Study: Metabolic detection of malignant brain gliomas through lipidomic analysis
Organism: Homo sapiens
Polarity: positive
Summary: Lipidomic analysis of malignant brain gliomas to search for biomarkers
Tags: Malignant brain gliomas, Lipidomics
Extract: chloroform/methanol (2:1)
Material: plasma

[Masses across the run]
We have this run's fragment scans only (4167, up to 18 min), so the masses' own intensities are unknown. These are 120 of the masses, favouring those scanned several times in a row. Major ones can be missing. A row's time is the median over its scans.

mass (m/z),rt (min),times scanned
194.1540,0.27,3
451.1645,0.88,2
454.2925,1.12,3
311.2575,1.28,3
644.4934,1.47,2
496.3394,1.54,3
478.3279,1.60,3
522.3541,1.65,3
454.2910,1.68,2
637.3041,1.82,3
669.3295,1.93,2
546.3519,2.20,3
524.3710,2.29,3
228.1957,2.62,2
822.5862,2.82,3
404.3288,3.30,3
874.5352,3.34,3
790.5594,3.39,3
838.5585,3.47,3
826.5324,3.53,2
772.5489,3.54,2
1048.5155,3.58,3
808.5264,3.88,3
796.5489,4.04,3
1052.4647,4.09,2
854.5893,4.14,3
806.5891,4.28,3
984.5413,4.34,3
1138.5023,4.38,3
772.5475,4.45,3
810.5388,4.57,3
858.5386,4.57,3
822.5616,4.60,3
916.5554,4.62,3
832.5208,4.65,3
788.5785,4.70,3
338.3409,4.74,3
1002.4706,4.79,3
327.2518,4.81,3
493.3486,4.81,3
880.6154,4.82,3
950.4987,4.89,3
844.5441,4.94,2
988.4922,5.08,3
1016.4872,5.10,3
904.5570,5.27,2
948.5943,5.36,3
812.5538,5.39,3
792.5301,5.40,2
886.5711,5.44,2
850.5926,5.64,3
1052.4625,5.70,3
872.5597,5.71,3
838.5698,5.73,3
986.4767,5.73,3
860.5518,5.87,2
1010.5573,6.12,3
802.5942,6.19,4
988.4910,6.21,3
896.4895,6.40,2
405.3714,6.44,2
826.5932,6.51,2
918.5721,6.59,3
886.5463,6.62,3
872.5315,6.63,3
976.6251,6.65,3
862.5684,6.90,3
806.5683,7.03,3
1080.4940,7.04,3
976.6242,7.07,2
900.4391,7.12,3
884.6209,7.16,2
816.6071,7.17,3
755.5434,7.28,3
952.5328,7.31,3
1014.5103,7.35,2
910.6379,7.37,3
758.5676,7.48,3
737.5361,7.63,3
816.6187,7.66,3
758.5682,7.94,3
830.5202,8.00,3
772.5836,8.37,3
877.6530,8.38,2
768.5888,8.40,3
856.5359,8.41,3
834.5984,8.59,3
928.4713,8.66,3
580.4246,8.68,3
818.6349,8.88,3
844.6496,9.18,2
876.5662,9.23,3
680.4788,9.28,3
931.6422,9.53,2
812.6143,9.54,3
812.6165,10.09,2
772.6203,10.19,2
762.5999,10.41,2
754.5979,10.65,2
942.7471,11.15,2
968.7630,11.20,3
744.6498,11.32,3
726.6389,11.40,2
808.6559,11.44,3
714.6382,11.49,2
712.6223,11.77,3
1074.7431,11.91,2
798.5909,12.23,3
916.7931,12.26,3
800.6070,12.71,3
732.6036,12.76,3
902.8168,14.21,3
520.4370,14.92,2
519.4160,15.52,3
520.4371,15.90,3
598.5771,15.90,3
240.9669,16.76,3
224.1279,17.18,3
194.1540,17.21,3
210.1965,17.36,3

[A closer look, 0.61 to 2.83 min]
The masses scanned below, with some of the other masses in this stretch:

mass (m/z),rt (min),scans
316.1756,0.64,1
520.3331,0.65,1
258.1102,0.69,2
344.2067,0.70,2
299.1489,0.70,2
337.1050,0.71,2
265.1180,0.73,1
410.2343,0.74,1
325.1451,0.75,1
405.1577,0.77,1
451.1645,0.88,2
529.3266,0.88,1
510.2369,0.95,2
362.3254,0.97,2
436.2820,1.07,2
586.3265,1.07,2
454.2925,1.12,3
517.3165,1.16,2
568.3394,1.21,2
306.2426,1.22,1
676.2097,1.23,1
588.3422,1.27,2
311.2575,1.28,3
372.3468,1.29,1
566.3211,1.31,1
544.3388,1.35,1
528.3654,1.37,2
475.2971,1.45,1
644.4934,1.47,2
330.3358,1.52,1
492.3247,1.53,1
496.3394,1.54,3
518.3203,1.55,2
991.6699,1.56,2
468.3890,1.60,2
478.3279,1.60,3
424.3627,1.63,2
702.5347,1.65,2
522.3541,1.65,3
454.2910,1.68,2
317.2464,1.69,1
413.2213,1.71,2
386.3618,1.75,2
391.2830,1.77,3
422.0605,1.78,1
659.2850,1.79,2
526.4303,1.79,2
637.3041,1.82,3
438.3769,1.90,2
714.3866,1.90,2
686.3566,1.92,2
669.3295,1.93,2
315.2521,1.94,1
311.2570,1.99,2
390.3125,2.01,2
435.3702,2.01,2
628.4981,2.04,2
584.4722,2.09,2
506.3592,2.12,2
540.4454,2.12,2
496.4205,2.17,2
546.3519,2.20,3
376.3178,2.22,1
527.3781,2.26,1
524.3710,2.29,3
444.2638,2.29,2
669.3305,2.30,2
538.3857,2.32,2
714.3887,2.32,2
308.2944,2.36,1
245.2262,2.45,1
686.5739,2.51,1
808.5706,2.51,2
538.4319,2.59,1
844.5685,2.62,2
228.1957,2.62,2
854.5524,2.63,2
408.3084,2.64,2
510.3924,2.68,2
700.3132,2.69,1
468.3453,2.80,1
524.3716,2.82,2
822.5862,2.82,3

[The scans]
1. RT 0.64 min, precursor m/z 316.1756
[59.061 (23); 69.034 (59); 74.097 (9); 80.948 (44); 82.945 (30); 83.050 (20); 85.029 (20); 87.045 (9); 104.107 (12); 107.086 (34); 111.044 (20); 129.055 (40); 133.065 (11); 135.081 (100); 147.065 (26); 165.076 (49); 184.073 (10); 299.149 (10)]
Ion C15H26NO6+, likely [M+NH4]+ of C15H22O6; structure open.
Annotated peaks: 299.149 C15H23O6+ | 165.076 C6H13O5+ | 147.065 C6H11O4+ | 135.081 C9H11O+ | 133.065 C9H9O+ | 129.055 C6H9O3+ | 111.044 C6H7O2+ | 107.086 C8H11+ | 87.045 C4H7O2+ | 85.029 C4H5O2+ | 83.050 C5H7O+ | 69.034 C4H5O+

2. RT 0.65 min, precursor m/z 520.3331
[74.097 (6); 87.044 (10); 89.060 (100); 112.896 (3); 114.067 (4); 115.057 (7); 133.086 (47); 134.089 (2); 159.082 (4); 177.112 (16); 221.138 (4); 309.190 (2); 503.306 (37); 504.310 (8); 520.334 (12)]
Composition C22H50NO12+; not identified further.
Annotated peaks: 520.334 precursor | 503.306 C22H47O12+ | 177.112 C8H17O4+ | 133.086 C6H13O3+ | 89.060 C4H9O2+ | 87.044 C4H7O2+

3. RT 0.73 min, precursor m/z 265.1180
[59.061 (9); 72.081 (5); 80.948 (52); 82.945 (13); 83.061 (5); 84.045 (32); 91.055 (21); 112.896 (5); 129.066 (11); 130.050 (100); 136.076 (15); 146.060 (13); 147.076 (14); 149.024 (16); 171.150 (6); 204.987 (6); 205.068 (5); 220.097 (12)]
[M+H]+ of C13H16N2O4; best candidate, uncertain: Phenylacetylglutamine, NC(=O)CCC(NC(=O)Cc1ccccc1)C(=O)O. Class: Carboxylic acids and derivatives.
Possible structures for C13H16N2O4 [M+H]+ (probability): Phenylacetylglutamine, NC(=O)CCC(NC(=O)Cc1ccccc1)C(=O)O: 0.56 | not listed: 0.44
Annotated peaks: 220.097 C12H14NO3+ | 149.024 C8H5O3+ | 147.076 C5H11N2O3+ | 146.060 C9H8NO+ | 136.076 C8H10NO+ | 130.050 C5H8NO3+ | 129.066 C5H9N2O2+ | 91.055 C7H7+ | 84.045 C4H6NO+ | 83.061 C4H7N2+ | 72.081 C4H10N+ | 59.061 C2H7N2+

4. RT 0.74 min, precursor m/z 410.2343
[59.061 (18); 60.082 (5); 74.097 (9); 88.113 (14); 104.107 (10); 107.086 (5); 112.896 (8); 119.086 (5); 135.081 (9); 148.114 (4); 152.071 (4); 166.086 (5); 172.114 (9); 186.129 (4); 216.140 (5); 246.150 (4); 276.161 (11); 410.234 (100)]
By mass alone: 172.114 C12H14N+, 119.086 C9H11+, 107.086 C8H11+, 104.107 C5H14NO+, 88.113 C5H14N+, 74.097 C4H12N+, 60.082 C3H10N+, 59.061 C2H7N2+. Often a marker: 104.107 (choline); isomers are possible.

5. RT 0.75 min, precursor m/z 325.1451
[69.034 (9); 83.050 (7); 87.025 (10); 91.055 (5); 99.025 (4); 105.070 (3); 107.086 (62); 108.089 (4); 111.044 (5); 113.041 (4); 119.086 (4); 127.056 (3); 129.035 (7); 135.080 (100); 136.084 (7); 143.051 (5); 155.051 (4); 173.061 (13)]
By mass alone: 107.086 C8H11+, 91.055 C7H7+, 83.050 C5H7O+, 69.034 C4H5O+.

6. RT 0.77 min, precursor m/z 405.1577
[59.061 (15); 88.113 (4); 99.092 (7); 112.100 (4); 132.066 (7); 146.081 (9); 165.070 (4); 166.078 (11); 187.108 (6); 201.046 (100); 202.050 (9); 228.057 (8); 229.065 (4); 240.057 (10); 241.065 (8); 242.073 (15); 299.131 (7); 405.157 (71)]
Level 2: Cetirizine N-Oxide | C21H25ClN2O4 | [M+H]+ | O=C(O)COCC[N+]1([O-])CCN(C(c2ccccc2)c2ccc(Cl)cc2)CC1 No standard was run, so an isomer is possible.
Annotated peaks: 405.157 precursor | 242.073 C15H13ClN+ | 241.065 C12H14ClO3+ | 240.057 C15H11ClN+ | 229.065 C11H14ClO3+ | 228.057 C14H11ClN+ | 187.108 C8H15N2O3+ | 166.078 C13H10+• | 165.070 C13H9+ | 146.081 C6H12NO3+ | 132.066 C5H10NO3+ | 99.092 C5H11N2+

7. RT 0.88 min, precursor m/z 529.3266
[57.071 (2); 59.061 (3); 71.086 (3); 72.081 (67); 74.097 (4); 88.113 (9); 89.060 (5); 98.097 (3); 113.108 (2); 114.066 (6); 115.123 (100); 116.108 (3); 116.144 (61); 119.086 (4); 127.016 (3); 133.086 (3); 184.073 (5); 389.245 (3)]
By mass alone: 116.144 C7H18N+, 115.123 C6H15N2+, 89.060 C4H9O2+, 88.113 C5H14N+, 72.081 C4H10N+. Formula candidates: C30H45N2O6+ 0.38.

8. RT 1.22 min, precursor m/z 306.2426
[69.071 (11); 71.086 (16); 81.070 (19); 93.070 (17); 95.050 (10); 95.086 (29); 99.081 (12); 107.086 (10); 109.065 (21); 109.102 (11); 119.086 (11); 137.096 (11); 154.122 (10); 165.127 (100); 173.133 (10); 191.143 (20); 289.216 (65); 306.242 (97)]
Ion formula probably C19H32NO2+.
Annotated peaks: 306.242 precursor | 289.216 C19H29O2+ | 191.143 C13H19O+ | 173.133 C13H17+ | 165.127 C11H17O+ | 154.122 C9H16NO+ | 137.096 C9H13O+ | 119.086 C9H11+ | 109.102 C8H13+ | 109.065 C7H9O+ | 107.086 C8H11+ | 99.081 C6H11O+ | 95.086 C7H11+ | 95.050 C6H7O+ | 93.070 C7H9+ | 81.070 C6H9+ | 71.086 C5H11+ | 69.071 C5H9+

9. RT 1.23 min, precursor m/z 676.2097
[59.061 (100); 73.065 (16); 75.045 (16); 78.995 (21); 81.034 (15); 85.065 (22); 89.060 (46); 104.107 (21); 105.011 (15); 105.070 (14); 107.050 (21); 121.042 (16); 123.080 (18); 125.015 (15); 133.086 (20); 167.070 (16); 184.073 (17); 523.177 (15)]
By mass alone: 105.070 C8H9+, 104.107 C5H14NO+, 89.060 C4H9O2+, 85.065 C5H9O+, 81.034 C5H5O+, 75.045 C3H7O2+, 73.065 C4H9O+, 59.061 C2H7N2+. Often a marker: 104.107 (choline), 89.060 (polyethylene glycol unit); isomers are possible.

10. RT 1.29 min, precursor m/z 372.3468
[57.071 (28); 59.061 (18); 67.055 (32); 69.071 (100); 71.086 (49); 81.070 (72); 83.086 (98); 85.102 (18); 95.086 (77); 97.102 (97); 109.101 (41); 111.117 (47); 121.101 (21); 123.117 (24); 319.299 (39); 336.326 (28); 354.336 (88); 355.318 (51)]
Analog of FA 22:1 amide; mass difference +34.0055, +H2O2. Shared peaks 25, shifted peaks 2. Ion C22H46NO3+, neutral C22H45NO3. The scaffold is a hypothesis.
Annotated peaks: 123.117 C9H15+ | 121.101 C9H13+ | 111.117 C8H15+ | 109.101 C8H13+ | 97.102 C7H13+ | 95.086 C7H11+ | 85.102 C6H13+ | 83.086 C6H11+ | 81.070 C6H9+ | 71.086 C5H11+ | 69.071 C5H9+ | 67.055 C5H7+ | 57.071 C4H9+

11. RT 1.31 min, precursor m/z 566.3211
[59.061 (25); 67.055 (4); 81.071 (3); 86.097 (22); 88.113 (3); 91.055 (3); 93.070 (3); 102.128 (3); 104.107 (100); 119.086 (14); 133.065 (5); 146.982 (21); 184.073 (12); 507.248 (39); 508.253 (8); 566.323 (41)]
Tentatively the lipid LPC 20:4 (C28H50NO7P, [M+Na]+).
Annotated peaks: 566.323 precursor | 507.248 C25H41NaO7P+ | 146.982 C2H5NaO4P+ | 133.065 C9H9O+ | 119.086 C9H11+ | 104.107 C5H14NO+ | 86.097 C5H12N+

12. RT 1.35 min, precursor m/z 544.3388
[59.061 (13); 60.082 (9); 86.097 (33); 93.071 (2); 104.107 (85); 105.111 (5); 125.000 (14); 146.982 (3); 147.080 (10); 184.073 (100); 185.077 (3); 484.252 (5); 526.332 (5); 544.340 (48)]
Appears at about the same time as scan 11, and the two masses fit one molecule, C28H50NO7P, as [M+Na]+ there and [M+H]+ here. So this ion is probably C28H51NO7P+.
Annotated peaks: 544.340 precursor | 526.332 C28H49NO6P+ | 147.080 C10H11O+ | 125.000 C2H6O4P+ | 104.107 C5H14NO+ | 86.097 C5H12N+ | 60.082 C3H10N+

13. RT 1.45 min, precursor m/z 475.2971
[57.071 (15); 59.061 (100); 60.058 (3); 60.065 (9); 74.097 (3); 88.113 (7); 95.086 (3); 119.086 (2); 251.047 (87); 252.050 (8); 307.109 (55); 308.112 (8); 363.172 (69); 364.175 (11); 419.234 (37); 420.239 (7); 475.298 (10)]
Ion C28H44O4P+, likely [M+H]+ of C28H43O4P; structure open.
Possible structures for C28H43O4P [M+H]+ (probability): bis(2,4-ditert-butylphenyl) hydrogen phosphate, CC(C)(C)c1ccc(OP(=O)(O)Oc2ccc(C(C)(C)C)cc2C(C)(C)C)c(C(C)(C)C)c1: 0.49 | bis(3,5-ditert-butylphenyl) hydrogen phosphate, CC(C)(C)c1cc(OP(=O)(O)Oc2cc(C(C)(C)C)cc(C(C)(C)C)c2)cc(C(C)(C)C)c1: 0.04 | CC(C)(C)CC(C)(C)c1ccc(OP(=O)(O)Oc2ccc(C(C)(C)CC(C)(C)C)cc2)cc1: 0.04 | bis(2,6-ditert-butylphenyl) hydrogen phosphate, CC(C)(C)c1cccc(C(C)(C)C)c1OP(=O)(O)Oc1c(C(C)(C)C)cccc1C(C)(C)C: 0.03 | not listed: 0.40
Annotated peaks: 475.298 precursor | 419.234 C24H36O4P+ | 363.172 C20H28O4P+ | 307.109 C16H20O4P+ | 251.047 C12H12O4P+ | 57.071 C4H9+

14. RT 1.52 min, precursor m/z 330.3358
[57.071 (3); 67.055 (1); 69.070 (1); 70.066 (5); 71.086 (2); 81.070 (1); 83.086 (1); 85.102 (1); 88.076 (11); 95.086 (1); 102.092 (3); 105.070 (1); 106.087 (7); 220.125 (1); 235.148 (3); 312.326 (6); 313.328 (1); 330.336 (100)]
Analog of 2,2'-(Tetradecylimino)diethanol (CCCCCCCCCCCCCCN(CCO)CCO); mass difference +28.0313, +C2H4. 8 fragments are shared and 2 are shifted. Ion C20H44NO2+, neutral C20H43NO2. Probably C2H4 more (chain two carbons longer, or two methyls); the site is not known. Treat the relationship as a lead only.
Annotated peaks: 330.336 precursor | 312.326 C20H42NO+ | 106.087 C4H12NO2+ | 102.092 C5H12NO+ | 88.076 C4H10NO+ | 85.102 C6H13+ | 83.086 C6H11+ | 71.086 C5H11+ | 70.066 C4H8N+ | 69.070 C5H9+ | 57.071 C4H9+

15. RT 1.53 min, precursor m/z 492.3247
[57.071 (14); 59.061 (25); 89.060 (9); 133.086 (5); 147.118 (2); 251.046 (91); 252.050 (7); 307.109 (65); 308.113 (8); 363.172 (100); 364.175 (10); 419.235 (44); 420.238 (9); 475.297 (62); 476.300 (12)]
Appears at about the same time as scan 13, and together they fit one molecule, C28H43O4P, as [M+H]+ there and [M+NH4]+ here. [M+NH4]+ of C28H43O4P; best candidate, uncertain: bis(2,4-ditert-butylphenyl) hydrogen phosphate, CC(C)(C)c1ccc(OP(=O)(O)Oc2ccc(C(C)(C)C)cc2C(C)(C)C)c(C(C)(C)C)c1. Class: Organic phosphoric acids and derivatives.
Possible structures for C28H43O4P [M+NH4]+ (probability): bis(2,4-ditert-butylphenyl) hydrogen phosphate, CC(C)(C)c1ccc(OP(=O)(O)Oc2ccc(C(C)(C)C)cc2C(C)(C)C)c(C(C)(C)C)c1: 0.63 | bis(2,6-ditert-butylphenyl) hydrogen phosphate, CC(C)(C)c1cccc(C(C)(C)C)c1OP(=O)(O)Oc1c(C(C)(C)C)cccc1C(C)(C)C: 0.04 | bis(3,5-ditert-butylphenyl) hydrogen phosphate, CC(C)(C)c1cc(OP(=O)(O)Oc2cc(C(C)(C)C)cc(C(C)(C)C)c2)cc(C(C)(C)C)c1: 0.03 | not listed: 0.30
Annotated peaks: 475.297 C28H44O4P+ | 419.235 C24H36O4P+ | 363.172 C20H28O4P+ | 307.109 C16H20O4P+ | 251.046 C12H12O4P+ | 57.071 C4H9+

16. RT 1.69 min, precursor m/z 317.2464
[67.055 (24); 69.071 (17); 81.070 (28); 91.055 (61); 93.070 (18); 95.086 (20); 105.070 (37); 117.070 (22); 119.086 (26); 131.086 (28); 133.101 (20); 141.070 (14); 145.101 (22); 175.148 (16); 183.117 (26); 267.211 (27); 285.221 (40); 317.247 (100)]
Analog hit: FA 20:4;O | [M+H-H2O]+ | delta +14.0157 | +CH2. 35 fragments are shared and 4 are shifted. Ion formula C21H33O2+. Likely change: one more CH2 (methylated form or homolog). The scaffold is a hypothesis.
Annotated peaks: 317.247 precursor | 285.221 C20H29O+ | 267.211 C20H27+ | 175.148 C13H19+ | 145.101 C11H13+ | 141.070 C11H9+ | 133.101 C10H13+ | 131.086 C10H11+ | 119.086 C9H11+ | 117.070 C9H9+ | 105.070 C8H9+ | 95.086 C7H11+ | 93.070 C7H9+ | 91.055 C7H7+ | 81.070 C6H9+ | 69.071 C5H9+ | 67.055 C5H7+

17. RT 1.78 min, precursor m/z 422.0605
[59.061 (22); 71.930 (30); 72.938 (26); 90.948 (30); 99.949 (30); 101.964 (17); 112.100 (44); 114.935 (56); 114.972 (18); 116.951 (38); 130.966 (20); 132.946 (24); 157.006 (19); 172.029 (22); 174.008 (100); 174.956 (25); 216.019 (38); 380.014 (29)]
Mass differences fit C3H6 to 380.014. By mass alone: 59.061 C2H7N2+.

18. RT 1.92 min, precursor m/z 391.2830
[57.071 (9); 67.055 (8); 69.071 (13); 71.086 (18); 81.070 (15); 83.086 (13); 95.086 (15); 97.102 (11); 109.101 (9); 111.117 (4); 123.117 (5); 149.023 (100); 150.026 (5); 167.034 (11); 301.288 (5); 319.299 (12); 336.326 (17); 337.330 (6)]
Ion C24H39O4+, likely [M+H]+ of C24H38O4; structure open.
Possible structures for C24H38O4 [M+H]+ (probability): bis(2-ethylhexyl) benzene-1,3-dicarboxylate, CCCCC(CC)COC(=O)c1cccc(C(=O)OCC(CC)CCCC)c1: 0.07 | Bis(2-ethylhexyl) terephthalate, CCCCC(CC)COC(=O)c1ccc(C(=O)OCC(CC)CCCC)cc1: 0.06 | CCCCCCC(C)OC(=O)c1ccccc1C(=O)OC(C)CCCCCC: 0.05 | Dioctyl Phthalate, CCCCCCCCOC(=O)c1ccccc1C(=O)OCCCCCCCC: 0.05 | not listed: 0.77
Annotated peaks: 319.299 C22H39O+ | 167.034 C8H7O4+ | 149.023 C8H5O3+ | 123.117 C9H15+ | 111.117 C8H15+ | 109.101 C8H13+ | 97.102 C7H13+ | 95.086 C7H11+ | 83.086 C6H11+ | 81.070 C6H9+ | 71.086 C5H11+ | 69.071 C5H9+ | 67.055 C5H7+ | 57.071 C4H9+

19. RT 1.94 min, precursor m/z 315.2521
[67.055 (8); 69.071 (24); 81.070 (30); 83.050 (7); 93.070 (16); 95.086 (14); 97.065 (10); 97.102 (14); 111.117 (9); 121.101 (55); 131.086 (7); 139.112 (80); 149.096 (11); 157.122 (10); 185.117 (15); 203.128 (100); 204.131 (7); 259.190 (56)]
[M+H]+ of Dibutyl sebacate (C18H34O4); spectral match. CCCCOC(=O)CCCCCCCCC(=O)OCCCC Isomers are not excluded.
Annotated peaks: 259.190 C14H27O4+ | 203.128 C10H19O4+ | 185.117 C10H17O3+ | 157.122 C9H17O2+ | 149.096 C10H13O+ | 139.112 C9H15O+ | 131.086 C10H11+ | 121.101 C9H13+ | 111.117 C8H15+ | 97.102 C7H13+ | 97.065 C6H9O+ | 95.086 C7H11+ | 93.070 C7H9+ | 83.050 C5H7O+ | 81.070 C6H9+ | 69.071 C5H9+ | 67.055 C5H7+

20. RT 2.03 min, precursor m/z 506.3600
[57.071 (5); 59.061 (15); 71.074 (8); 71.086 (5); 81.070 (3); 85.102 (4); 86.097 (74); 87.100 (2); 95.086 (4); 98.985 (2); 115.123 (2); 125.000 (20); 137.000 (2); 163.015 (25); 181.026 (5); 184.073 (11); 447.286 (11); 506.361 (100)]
Composition C26H53NO6P+; not identified further. Class: Glycerophospholipids.
Annotated peaks: 506.361 precursor | 447.286 C23H44O6P+ | 181.026 C5H10O5P+ | 163.015 C5H8O4P+ | 125.000 C2H6O4P+ | 95.086 C7H11+ | 86.097 C5H12N+ | 85.102 C6H13+ | 71.086 C5H11+ | 57.071 C4H9+

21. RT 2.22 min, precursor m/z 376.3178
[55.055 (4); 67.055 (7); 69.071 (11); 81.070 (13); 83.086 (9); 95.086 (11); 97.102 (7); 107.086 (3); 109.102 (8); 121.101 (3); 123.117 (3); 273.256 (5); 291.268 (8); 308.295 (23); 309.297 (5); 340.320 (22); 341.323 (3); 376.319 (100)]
Ion formula probably C22H43NNaO2+. This ion alone may not settle the call.
Annotated peaks: 376.319 precursor | 340.320 C21H42NO2+ | 123.117 C9H15+ | 121.101 C9H13+ | 109.102 C8H13+ | 107.086 C8H11+ | 97.102 C7H13+ | 95.086 C7H11+ | 83.086 C6H11+ | 81.070 C6H9+ | 69.071 C5H9+ | 67.055 C5H7+ | 55.055 C4H7+

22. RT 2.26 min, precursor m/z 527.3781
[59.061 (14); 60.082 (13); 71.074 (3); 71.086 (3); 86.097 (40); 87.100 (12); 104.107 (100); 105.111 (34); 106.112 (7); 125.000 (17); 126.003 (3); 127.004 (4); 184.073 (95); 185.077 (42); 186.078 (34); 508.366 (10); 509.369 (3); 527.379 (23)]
By mass alone: 104.107 C5H14NO+, 86.097 C5H12N+, 60.082 C3H10N+, 59.061 C2H7N2+. Often a marker: 104.107 (choline); isomers are possible.

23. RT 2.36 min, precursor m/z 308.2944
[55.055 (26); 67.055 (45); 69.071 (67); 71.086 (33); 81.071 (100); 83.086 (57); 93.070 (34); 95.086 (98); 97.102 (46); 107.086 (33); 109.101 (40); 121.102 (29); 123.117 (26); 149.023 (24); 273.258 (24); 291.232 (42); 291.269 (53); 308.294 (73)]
Composition C20H38NO+; not identified further.
Annotated peaks: 308.294 precursor | 291.269 C20H35O+ | 273.258 C20H33+ | 123.117 C9H15+ | 121.102 C9H13+ | 109.101 C8H13+ | 107.086 C8H11+ | 97.102 C7H13+ | 95.086 C7H11+ | 93.070 C7H9+ | 83.086 C6H11+ | 81.071 C6H9+ | 71.086 C5H11+ | 69.071 C5H9+ | 67.055 C5H7+ | 55.055 C4H7+

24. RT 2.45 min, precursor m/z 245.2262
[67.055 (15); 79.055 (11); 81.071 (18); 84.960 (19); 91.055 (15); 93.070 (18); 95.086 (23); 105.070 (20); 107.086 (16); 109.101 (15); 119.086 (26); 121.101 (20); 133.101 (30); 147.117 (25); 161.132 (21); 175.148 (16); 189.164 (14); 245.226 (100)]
Composition C18H29+; not identified further.
Annotated peaks: 245.226 precursor | 189.164 C14H21+ | 175.148 C13H19+ | 161.132 C12H17+ | 147.117 C11H15+ | 133.101 C10H13+ | 121.101 C9H13+ | 119.086 C9H11+ | 109.101 C8H13+ | 107.086 C8H11+ | 105.070 C8H9+ | 95.086 C7H11+ | 93.070 C7H9+ | 91.055 C7H7+ | 81.071 C6H9+ | 79.055 C6H7+ | 67.055 C5H7+

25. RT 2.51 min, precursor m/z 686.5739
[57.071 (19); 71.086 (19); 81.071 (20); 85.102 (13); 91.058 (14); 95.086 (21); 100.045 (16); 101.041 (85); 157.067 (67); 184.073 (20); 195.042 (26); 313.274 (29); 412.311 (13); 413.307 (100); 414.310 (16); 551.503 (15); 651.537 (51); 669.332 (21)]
The fragments point to diacylglycerol: DG 16:0_24:6, C43H72O5, [M+NH4]+.
Annotated peaks: 651.537 C43H71O4+ | 551.503 C35H67O4+ | 413.307 C27H41O3+ | 313.274 C19H37O3+ | 95.086 C7H11+ | 85.102 C6H13+ | 81.071 C6H9+ | 71.086 C5H11+ | 57.071 C4H9+

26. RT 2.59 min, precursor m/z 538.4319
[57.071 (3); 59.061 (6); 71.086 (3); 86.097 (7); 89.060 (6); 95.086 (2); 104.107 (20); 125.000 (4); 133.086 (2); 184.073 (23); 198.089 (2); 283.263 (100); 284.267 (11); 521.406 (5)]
Composition C28H60NO8+; not identified further.
Annotated peaks: 521.406 C28H57O8+ | 283.263 C18H35O2+

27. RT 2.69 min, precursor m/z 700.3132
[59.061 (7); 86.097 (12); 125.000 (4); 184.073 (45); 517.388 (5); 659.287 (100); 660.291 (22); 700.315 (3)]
By mass alone: 86.097 C5H12N+, 59.061 C2H7N2+.

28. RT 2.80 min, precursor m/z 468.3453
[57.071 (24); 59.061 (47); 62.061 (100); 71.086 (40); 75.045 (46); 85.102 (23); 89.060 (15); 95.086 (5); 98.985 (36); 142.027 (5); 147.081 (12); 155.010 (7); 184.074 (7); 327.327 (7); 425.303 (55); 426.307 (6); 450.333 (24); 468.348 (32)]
Composition C23H51NO6P+; not identified further.
Annotated peaks: 468.348 precursor | 450.333 C23H49NO5P+ | 425.303 C21H46O6P+ | 327.327 C21H43O2+ | 155.010 C3H8O5P+ | 147.081 C10H11O+ | 142.027 C2H9NO4P+ | 98.985 H4O4P+ | 95.086 C7H11+ | 85.102 C6H13+ | 75.045 C3H7O2+ | 71.086 C5H11+ | 62.061 C2H8NO+ | 57.071 C4H9+

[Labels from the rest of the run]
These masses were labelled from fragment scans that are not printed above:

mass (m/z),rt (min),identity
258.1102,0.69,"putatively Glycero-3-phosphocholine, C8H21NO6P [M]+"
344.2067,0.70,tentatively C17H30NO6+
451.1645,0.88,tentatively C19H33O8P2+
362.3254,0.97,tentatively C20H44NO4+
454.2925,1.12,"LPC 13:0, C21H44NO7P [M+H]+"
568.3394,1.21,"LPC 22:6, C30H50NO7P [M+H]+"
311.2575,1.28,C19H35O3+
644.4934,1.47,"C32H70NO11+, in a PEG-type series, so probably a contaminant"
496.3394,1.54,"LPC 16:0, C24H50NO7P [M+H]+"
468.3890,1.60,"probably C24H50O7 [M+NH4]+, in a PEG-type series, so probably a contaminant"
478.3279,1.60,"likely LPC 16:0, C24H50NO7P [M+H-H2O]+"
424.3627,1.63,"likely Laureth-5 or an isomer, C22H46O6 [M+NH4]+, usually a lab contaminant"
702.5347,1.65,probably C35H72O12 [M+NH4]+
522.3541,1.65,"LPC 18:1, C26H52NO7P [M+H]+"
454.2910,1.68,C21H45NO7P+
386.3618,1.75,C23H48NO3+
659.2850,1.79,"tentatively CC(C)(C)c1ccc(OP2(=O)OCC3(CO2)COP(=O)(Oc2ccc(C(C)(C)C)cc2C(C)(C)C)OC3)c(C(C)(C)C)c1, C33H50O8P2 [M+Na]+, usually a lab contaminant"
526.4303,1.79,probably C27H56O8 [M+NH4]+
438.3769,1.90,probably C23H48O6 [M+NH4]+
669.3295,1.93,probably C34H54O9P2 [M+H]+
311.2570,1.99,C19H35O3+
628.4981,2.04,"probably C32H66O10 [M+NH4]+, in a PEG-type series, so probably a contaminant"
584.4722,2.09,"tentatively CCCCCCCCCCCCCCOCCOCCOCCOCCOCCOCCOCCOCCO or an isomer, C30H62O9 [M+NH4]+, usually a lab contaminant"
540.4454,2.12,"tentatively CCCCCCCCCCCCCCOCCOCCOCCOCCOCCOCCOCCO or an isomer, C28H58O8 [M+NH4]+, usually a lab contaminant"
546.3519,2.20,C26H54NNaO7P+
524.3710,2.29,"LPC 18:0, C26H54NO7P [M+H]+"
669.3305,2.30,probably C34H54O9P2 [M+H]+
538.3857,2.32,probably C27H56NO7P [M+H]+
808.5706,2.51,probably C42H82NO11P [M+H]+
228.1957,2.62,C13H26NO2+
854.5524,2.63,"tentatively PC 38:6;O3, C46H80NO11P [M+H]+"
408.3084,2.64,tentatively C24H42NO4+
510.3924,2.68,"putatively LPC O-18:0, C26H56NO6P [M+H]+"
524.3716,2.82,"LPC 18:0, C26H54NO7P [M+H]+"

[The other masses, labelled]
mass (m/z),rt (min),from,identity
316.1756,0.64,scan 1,probably C15H22O6 [M+NH4]+
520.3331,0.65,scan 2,C22H50NO12+
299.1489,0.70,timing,probably [M+H]+ of the molecule that gives 316.1756 (C15H22O6)
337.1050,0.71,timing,probably [M+K]+ of the molecule that gives 316.1756 (C15H22O6)
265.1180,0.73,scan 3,"tentatively Phenylacetylglutamine, C13H16N2O4 [M+H]+"
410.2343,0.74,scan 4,unlabelled
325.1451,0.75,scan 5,unlabelled
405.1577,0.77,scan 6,"putatively Cetirizine N-Oxide, C21H25ClN2O4 [M+H]+"
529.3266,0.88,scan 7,unlabelled
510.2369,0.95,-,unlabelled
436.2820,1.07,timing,probably [M+H-H2O]+ of the molecule that gives 454.2925 (LPC 13:0)
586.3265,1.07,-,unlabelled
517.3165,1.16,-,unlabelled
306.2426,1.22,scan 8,tentatively C19H32NO2+
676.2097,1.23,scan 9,unlabelled
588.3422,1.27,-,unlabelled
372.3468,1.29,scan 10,C22H46NO3+
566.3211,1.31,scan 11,"tentatively LPC 20:4, C28H50NO7P [M+Na]+"
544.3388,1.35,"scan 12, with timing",probably [M+H]+ of the molecule that gives 566.3211 (tentatively LPC 20:4)
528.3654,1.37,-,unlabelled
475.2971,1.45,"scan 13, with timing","probably [M+H]+ of the molecule that gives 492.3247 (C28H43O4P), usually a lab contaminant"
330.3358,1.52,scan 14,C20H44NO2+
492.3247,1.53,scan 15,"tentatively bis(2,4-ditert-butylphenyl) hydrogen phosphate, C28H43O4P [M+NH4]+, usually a lab contaminant"
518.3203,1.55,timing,probably [M+Na]+ of the molecule that gives 496.3394 (LPC 16:0)
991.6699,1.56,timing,probably [2M+H]+ of the molecule that gives 496.3394 (LPC 16:0)
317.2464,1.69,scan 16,C21H33O2+
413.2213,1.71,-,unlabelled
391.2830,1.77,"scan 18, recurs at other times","probably C24H38O4 [M+H]+ (perhaps background, or a peak's tail)"
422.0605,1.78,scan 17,unlabelled
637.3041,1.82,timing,"probably [M+H]+ of the molecule that gives 659.2850 (C33H50O8P2), usually a lab contaminant"
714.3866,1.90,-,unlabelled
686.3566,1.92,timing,probably [M+NH4]+ of the molecule that gives 669.3295 (C34H54O9P2)
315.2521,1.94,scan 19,"putatively Dibutyl sebacate, C18H34O4 [M+H]+, usually a lab contaminant"
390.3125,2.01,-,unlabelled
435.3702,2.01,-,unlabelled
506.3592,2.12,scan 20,C26H53NO6P+
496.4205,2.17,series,"likely an ethoxylated polymer, one of a series with steps of C2H4O"
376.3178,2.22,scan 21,tentatively C22H43NNaO2+
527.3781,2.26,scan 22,unlabelled
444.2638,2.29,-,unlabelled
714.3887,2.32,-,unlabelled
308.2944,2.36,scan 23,C20H38NO+
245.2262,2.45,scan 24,C18H29+
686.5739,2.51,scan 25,"DG 16:0_24:6, C43H72O5 [M+NH4]+"
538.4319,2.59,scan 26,C28H60NO8+
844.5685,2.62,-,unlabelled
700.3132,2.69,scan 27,unlabelled
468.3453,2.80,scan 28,C23H51NO6P+
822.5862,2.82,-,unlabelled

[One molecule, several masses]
- At 0.64 min, 3 masses probably come from one molecule, C15H22O6: 316.1756 [M+NH4]+, 299.1489 [M+H]+ and 337.1050 [M+K]+.
- At 1.12 min, 2 masses probably come from one molecule, LPC 13:0 (C21H44NO7P): 454.2925 [M+H]+ and 436.2820 [M+H-H2O]+.
- At 1.31 min, 2 masses probably come from one molecule, tentatively LPC 20:4 (C28H50NO7P): 566.3211 [M+Na]+ and 544.3388 [M+H]+.
- At 1.53 min, 2 masses probably come from one molecule, tentatively bis(2,4-ditert-butylphenyl) hydrogen phosphate (C28H43O4P), usually a lab contaminant: 492.3247 [M+NH4]+ and 475.2971 [M+H]+.
- At 1.54 min, 3 masses probably come from one molecule, LPC 16:0 (C24H50NO7P): 496.3394 [M+H]+, 518.3203 [M+Na]+ and 991.6699 [2M+H]+.
- At 1.79 min, 2 masses probably come from one molecule, tentatively CC(C)(C)c1ccc(OP2(=O)OCC3(CO2)COP(=O)(Oc2ccc(C(C)(C)C)cc2C(C)(C)C)OC3)c(C(C)(C)C)c1 (C33H50O8P2), usually a lab contaminant: 659.2850 [M+Na]+ and 637.3041 [M+H]+.
- At 1.93 min, 2 masses probably come from one molecule, C34H54O9P2: 669.3295 [M+H]+ and 686.3566 [M+NH4]+.